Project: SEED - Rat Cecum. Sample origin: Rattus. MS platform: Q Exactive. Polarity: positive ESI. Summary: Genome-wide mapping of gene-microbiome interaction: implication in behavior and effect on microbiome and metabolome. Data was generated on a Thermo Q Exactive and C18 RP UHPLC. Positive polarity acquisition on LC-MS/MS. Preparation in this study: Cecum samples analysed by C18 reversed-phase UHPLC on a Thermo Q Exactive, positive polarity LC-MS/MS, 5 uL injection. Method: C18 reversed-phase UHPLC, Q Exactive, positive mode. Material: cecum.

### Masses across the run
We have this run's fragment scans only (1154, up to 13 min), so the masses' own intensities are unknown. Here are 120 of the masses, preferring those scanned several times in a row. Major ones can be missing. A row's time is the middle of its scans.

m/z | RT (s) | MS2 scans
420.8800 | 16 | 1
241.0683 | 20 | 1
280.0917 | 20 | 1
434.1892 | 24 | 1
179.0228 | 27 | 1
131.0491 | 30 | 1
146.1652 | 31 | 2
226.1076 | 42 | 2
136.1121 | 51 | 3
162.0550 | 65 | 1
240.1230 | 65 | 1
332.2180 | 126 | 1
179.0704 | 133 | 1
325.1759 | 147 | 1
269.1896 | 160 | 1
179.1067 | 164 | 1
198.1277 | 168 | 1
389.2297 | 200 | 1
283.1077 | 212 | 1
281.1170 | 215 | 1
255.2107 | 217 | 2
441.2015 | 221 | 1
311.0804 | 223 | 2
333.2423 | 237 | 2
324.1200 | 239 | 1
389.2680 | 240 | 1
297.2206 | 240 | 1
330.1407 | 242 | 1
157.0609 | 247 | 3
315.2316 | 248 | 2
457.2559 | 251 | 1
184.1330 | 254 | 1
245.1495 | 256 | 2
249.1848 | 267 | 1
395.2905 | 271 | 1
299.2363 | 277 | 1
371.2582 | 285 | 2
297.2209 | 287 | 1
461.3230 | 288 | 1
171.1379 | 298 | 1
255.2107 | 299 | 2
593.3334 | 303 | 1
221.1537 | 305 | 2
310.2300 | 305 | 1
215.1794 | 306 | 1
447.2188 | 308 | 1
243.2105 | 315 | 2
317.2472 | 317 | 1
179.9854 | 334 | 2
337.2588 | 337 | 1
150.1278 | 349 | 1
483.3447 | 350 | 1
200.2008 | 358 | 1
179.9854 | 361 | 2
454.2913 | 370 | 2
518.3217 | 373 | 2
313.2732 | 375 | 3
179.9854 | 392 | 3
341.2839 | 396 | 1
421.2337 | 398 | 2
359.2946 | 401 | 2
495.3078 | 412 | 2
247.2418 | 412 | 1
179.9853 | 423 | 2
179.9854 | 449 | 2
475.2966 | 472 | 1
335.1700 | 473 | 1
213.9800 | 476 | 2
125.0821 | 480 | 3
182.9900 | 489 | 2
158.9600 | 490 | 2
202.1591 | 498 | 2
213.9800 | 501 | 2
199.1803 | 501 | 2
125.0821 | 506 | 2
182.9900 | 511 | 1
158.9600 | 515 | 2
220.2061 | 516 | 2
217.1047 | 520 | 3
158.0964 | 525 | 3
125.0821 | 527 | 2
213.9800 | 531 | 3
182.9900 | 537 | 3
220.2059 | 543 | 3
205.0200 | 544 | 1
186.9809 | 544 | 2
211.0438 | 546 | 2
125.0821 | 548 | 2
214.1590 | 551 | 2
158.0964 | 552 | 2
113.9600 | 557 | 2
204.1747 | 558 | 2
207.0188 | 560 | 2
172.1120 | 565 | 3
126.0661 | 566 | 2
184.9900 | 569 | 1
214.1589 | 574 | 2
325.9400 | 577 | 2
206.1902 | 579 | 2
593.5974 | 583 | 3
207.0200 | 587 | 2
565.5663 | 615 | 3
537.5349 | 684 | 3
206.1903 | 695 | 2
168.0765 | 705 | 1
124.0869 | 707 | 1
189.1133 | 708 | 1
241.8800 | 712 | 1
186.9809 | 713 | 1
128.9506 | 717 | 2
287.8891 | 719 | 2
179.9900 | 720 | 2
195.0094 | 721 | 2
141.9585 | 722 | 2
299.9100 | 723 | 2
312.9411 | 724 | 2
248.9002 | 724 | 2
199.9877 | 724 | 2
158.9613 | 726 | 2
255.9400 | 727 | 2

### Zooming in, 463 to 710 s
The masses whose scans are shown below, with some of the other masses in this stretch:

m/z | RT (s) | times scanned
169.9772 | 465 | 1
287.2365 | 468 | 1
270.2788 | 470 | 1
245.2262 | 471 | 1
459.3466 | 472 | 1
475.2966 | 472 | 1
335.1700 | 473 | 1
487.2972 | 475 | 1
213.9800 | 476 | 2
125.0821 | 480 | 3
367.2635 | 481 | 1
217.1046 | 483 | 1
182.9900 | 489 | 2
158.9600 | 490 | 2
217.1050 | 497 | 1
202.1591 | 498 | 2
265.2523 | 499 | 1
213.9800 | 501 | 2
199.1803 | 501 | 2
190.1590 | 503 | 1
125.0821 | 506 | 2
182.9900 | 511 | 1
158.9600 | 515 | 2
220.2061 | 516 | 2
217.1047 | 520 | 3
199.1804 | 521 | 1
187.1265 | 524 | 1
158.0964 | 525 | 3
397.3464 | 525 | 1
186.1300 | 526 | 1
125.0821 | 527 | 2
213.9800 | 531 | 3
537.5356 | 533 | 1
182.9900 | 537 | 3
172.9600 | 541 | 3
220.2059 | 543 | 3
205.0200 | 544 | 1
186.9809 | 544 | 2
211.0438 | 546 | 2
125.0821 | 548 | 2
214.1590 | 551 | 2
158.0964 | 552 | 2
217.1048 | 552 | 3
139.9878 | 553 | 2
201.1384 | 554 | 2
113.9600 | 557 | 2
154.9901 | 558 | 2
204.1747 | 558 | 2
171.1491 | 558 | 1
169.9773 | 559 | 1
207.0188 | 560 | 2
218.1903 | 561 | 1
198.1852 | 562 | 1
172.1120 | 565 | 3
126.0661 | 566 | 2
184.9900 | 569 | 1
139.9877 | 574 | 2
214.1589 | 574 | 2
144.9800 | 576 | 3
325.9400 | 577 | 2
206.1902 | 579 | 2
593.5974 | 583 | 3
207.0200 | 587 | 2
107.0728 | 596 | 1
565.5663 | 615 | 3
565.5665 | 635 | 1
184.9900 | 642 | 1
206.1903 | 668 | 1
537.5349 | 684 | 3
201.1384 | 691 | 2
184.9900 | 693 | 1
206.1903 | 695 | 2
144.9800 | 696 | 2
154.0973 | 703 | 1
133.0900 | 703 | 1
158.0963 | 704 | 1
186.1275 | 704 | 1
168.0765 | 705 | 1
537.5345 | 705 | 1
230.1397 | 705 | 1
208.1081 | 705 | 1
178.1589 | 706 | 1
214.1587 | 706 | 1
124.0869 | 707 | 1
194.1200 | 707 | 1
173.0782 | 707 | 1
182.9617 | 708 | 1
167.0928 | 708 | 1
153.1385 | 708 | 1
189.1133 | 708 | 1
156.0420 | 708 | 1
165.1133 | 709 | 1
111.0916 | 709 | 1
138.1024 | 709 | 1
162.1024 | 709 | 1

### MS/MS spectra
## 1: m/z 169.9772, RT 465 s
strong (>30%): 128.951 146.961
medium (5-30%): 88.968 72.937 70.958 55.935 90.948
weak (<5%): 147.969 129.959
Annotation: Reads as inorganic or metal-containing ion. Confidence 0.80.

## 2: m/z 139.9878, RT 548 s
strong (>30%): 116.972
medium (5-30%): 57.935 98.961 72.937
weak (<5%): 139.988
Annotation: Reads as inorganic or metal-containing ion. A better scan would help confirm this. Confidence 0.78.

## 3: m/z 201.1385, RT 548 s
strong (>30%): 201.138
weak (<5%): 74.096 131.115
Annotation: C13H17N2+; most likely C13H16N2 as [M+H]+. No structure assigned. A better scan would help confirm this. Confidence 0.85.
Assigned peaks: 201.138 = precursor; 74.096 = C4H12N+ loss of C9H5N

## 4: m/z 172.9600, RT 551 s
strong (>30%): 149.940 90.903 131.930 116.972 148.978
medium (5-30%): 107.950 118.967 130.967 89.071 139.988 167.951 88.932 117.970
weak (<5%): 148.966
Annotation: Reads as inorganic or metal-containing ion. Confidence 0.80.

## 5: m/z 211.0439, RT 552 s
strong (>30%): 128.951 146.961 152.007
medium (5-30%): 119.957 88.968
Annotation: Reads as inorganic or metal-containing ion. Confidence 0.80.

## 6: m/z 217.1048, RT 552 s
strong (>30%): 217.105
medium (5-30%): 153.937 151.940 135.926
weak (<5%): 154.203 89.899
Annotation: Reads as inorganic or metal-containing ion. A better scan would help confirm this. Confidence 0.78.

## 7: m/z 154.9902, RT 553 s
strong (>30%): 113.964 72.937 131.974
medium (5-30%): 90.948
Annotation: Reads as inorganic or metal-containing ion. Confidence 0.80.

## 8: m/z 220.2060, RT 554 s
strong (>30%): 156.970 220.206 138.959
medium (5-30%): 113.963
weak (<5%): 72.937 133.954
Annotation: Reads as inorganic or metal-containing ion. Confidence 0.80.

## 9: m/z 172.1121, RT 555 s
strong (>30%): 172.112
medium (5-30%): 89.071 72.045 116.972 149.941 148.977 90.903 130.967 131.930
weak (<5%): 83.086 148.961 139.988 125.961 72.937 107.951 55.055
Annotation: Ion formula probably C12H14N+. This ion alone may not settle the call.

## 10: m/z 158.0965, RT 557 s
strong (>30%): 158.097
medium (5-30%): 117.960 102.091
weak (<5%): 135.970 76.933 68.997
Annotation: Reads as inorganic or metal-containing ion. A better scan would help confirm this. Confidence 0.78.

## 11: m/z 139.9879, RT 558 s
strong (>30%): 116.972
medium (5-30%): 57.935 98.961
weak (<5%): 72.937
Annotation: Reads as inorganic or metal-containing ion. Confidence 0.80.

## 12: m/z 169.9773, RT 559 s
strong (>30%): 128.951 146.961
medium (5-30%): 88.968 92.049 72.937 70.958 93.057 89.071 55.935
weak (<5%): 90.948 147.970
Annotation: Reads as inorganic or metal-containing ion. Confidence 0.80.

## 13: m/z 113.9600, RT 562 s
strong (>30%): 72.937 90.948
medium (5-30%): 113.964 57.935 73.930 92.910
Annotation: Reads as inorganic or metal-containing ion. Confidence 0.80.

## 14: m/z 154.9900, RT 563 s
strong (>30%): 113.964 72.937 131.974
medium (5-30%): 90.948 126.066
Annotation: Reads as inorganic or metal-containing ion. Confidence 0.80.

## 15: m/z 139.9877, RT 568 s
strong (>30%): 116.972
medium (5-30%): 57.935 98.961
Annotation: Reads as inorganic or metal-containing ion. Confidence 0.80.

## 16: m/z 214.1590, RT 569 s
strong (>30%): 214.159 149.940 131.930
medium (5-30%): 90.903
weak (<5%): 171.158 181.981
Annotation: Reads as inorganic or metal-containing ion. Confidence 0.80.

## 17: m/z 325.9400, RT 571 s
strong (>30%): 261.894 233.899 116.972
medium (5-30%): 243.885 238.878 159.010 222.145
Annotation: Reads as inorganic or metal-containing ion. Confidence 0.80.

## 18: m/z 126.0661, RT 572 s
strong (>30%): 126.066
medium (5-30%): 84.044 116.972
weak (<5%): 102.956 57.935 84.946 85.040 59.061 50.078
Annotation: C5H8N3O+; most likely C5H7N3O as [M+H]+. No structure assigned.

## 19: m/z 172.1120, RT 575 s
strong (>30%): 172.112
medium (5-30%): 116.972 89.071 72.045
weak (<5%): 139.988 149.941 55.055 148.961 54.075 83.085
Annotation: Ion formula probably C12H14N+. This ion alone may not settle the call.

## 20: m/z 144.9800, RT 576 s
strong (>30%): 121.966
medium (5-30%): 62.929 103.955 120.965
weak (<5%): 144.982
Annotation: Reads as inorganic or metal-containing ion. A better scan would help confirm this. Confidence 0.78.

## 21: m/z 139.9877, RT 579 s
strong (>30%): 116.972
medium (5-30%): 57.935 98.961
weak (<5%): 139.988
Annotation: Reads as inorganic or metal-containing ion. Confidence 0.80.

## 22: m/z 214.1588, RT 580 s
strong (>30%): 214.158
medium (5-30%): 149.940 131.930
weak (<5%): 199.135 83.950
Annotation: Reads as inorganic or metal-containing ion. A better scan would help confirm this. Confidence 0.78.

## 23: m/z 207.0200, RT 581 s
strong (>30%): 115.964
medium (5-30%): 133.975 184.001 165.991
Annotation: Reads as inorganic or metal-containing ion. A better scan would help confirm this. Confidence 0.78.

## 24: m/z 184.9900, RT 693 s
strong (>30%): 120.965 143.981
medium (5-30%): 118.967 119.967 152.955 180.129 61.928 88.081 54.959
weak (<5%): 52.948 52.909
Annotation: Reads as inorganic or metal-containing ion. Confidence 0.80.

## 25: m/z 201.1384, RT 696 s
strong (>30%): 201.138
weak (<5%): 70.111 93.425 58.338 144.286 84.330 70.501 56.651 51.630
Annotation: Ion formula probably C13H17N2+. A better scan would help confirm this.

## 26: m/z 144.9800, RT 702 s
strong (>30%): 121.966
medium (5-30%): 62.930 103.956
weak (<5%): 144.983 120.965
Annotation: Reads as inorganic or metal-containing ion. A better scan would help confirm this. Confidence 0.78.

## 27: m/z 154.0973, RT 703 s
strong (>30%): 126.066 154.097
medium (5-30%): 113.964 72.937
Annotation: C7H12N3O+; most likely C7H11N3O as [M+H]+. No structure assigned. Confidence 0.81.
Structure candidates for C7H11N3O [M+H]+, most likely first: 4-ethoxy-6-methylpyrimidin-2-amine, CCOc1cc(C)nc(N)n1 0.12; not listed 0.88
Assigned peaks: 154.097 = precursor; 126.066 = C5H8N3O+ loss of C2H4

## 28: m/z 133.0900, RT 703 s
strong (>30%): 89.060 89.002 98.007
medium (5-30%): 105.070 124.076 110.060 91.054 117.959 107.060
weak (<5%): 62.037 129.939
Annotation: Small ions: 105.070 C8H9+, 91.054 C7H7+.

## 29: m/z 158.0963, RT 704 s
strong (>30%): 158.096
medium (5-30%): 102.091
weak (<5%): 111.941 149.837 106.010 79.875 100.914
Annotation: Reads as inorganic or metal-containing ion. A better scan would help confirm this. Confidence 0.74.

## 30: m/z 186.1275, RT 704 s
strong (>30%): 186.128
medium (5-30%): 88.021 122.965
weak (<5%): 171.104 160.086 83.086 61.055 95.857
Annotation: Reads as inorganic or metal-containing ion. A better scan would help confirm this. Confidence 0.78.

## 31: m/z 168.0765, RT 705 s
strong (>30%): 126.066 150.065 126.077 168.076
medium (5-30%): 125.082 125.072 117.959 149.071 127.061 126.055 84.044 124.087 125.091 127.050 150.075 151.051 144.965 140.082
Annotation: C7H10N3O2+; most likely C7H9N3O2 as [M+H]+. No structure assigned. Confidence 0.87.
Assigned peaks: 168.076 = precursor; 151.051 = C7H7N2O2+ loss of NH3; 150.065 = C7H8N3O+ loss of H2O; 140.082 = C6H10N3O+ loss of CO; 127.050 = C5H7N2O2+ loss of C2H3N; 126.066 = C5H8N3O+ loss of C2H2O; 126.055 = C6H8NO2+ loss of CH2N2; 125.072 = C6H9N2O+ loss of HNCO; 124.087 = C6H10N3+ loss of CO2; 84.044 = C4H6NO+ loss of C3H4N2O

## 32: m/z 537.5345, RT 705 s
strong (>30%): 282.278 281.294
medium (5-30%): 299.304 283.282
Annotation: Tentatively N-[2-(hexadecanoylamino)ethyl]hexadecanamide, CCCCCCCCCCCCCCCC(=O)NCCNC(=O)CCCCCCCCCCCCCCC or a related isomer (C34H68N2O2, [M+H]+). Confidence 0.68. Likely class: Fatty Acyls.
Assigned peaks: 282.278 = C18H36NO+; 281.294 = C18H37N2+

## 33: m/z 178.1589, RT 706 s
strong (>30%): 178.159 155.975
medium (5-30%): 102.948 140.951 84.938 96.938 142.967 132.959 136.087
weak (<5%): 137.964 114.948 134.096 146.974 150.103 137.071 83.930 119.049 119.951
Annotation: The ion is C12H20N+. A better scan would help confirm this.

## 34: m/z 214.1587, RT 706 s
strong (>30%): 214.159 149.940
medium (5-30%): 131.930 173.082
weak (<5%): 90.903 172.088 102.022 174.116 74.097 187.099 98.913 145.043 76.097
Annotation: Reads as inorganic or metal-containing ion. Confidence 0.80.

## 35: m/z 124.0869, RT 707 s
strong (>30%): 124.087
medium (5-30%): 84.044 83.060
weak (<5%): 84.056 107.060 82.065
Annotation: The ion is C6H10N3+. Confidence 1.00.
Assigned peaks: 124.087 = precursor; 107.060 = C6H7N2+ loss of NH3; 84.056 = C3H6N3+ loss of C3H4; 83.060 = C4H7N2+ loss of C2H3N; 82.065 = C5H8N+ loss of CH2N2

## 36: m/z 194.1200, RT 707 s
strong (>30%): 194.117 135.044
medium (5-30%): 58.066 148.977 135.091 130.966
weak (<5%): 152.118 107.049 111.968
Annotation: Small ions: 58.066 C3H8N+.

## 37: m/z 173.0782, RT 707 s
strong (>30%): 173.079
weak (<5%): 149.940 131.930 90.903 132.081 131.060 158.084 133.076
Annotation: Reads as inorganic or metal-containing ion. Confidence 0.80.

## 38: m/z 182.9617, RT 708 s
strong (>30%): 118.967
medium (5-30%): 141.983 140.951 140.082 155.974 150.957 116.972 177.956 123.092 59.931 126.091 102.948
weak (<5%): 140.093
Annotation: Reads as inorganic or metal-containing ion. Confidence 0.80.

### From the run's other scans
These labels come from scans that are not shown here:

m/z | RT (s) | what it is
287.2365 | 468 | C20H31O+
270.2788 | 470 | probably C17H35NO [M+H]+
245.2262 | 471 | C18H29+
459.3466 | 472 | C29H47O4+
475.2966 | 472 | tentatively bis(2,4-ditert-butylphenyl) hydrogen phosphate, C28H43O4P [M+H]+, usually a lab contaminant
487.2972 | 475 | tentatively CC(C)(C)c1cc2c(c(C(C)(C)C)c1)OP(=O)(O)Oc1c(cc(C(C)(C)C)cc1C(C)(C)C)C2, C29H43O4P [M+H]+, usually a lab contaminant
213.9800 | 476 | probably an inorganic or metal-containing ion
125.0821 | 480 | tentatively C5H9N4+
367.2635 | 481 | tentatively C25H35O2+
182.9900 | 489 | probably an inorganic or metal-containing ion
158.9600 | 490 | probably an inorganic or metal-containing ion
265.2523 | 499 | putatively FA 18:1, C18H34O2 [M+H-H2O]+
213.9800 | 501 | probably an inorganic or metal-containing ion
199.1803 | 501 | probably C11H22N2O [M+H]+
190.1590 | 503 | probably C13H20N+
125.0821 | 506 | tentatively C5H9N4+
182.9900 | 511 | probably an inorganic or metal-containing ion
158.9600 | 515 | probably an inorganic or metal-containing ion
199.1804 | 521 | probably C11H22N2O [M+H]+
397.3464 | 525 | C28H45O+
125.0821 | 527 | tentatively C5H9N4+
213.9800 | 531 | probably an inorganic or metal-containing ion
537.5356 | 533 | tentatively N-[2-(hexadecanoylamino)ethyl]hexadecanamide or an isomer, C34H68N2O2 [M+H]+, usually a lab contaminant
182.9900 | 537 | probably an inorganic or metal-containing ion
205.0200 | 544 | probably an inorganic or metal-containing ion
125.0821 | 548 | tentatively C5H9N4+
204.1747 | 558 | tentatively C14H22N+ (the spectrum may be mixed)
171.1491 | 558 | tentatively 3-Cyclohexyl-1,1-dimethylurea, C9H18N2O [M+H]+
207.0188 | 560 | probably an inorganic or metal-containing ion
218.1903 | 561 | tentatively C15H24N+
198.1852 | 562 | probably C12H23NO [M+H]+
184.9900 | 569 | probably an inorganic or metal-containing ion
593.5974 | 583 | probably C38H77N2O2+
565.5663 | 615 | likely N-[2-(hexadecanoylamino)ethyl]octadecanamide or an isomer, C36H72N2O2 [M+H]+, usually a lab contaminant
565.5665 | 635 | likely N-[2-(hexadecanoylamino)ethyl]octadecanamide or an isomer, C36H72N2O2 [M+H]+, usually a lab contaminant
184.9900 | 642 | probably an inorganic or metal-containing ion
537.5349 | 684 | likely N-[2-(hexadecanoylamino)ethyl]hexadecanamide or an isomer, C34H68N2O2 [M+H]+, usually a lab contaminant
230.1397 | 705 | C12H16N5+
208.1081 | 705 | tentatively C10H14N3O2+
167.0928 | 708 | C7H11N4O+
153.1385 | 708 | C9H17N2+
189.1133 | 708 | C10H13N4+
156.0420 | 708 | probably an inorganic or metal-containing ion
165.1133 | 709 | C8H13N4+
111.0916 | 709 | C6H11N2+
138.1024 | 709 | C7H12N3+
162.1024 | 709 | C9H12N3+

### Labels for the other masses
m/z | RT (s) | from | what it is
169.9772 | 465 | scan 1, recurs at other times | probably an inorganic or metal-containing ion (perhaps background, or a peak's tail)
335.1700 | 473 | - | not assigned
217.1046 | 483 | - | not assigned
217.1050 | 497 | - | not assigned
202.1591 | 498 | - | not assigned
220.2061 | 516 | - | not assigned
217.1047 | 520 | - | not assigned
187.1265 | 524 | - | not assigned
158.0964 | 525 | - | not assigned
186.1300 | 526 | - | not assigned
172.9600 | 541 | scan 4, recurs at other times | probably an inorganic or metal-containing ion (perhaps background, or a peak's tail)
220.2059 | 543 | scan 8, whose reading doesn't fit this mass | not assigned
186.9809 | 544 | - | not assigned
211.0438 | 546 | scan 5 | probably an inorganic or metal-containing ion
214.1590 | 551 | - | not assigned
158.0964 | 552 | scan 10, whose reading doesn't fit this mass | not assigned
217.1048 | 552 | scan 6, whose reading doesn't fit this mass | not assigned
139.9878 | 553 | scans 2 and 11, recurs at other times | probably an inorganic or metal-containing ion (perhaps background, or a peak's tail)
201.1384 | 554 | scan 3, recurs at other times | probably C13H16N2 [M+H]+ (perhaps background, or a peak's tail)
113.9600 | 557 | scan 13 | probably an inorganic or metal-containing ion
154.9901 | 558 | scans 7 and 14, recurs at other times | probably an inorganic or metal-containing ion (perhaps background, or a peak's tail)
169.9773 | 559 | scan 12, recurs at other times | probably an inorganic or metal-containing ion (perhaps background, or a peak's tail)
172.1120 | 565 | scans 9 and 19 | tentatively C12H14N+
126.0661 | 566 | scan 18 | probably C5H7N3O [M+H]+
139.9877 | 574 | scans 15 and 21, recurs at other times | probably an inorganic or metal-containing ion (perhaps background, or a peak's tail)
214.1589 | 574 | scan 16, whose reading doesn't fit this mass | not assigned
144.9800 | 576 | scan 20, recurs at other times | probably an inorganic or metal-containing ion (perhaps background, or a peak's tail)
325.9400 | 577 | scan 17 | probably an inorganic or metal-containing ion
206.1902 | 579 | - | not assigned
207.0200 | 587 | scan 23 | probably an inorganic or metal-containing ion
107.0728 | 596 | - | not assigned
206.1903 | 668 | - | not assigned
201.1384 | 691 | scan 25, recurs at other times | tentatively C13H17N2+ (perhaps background, or a peak's tail)
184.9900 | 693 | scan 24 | probably an inorganic or metal-containing ion
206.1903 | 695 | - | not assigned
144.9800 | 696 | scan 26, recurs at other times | probably an inorganic or metal-containing ion (perhaps background, or a peak's tail)
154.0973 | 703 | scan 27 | probably C7H11N3O [M+H]+
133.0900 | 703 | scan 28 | not assigned
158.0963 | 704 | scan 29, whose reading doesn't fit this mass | not assigned
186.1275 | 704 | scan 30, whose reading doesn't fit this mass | not assigned
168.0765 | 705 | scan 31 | probably C7H9N3O2 [M+H]+
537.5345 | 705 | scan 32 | tentatively N-[2-(hexadecanoylamino)ethyl]hexadecanamide or an isomer, C34H68N2O2 [M+H]+, usually a lab contaminant
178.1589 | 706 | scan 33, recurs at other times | probably C12H20N+ (perhaps background, or a peak's tail)
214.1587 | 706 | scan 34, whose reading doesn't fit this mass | not assigned
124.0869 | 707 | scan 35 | C6H10N3+
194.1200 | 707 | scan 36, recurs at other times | not assigned (perhaps background, or a peak's tail)
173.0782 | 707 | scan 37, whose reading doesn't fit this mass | not assigned
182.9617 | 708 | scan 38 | probably an inorganic or metal-containing ion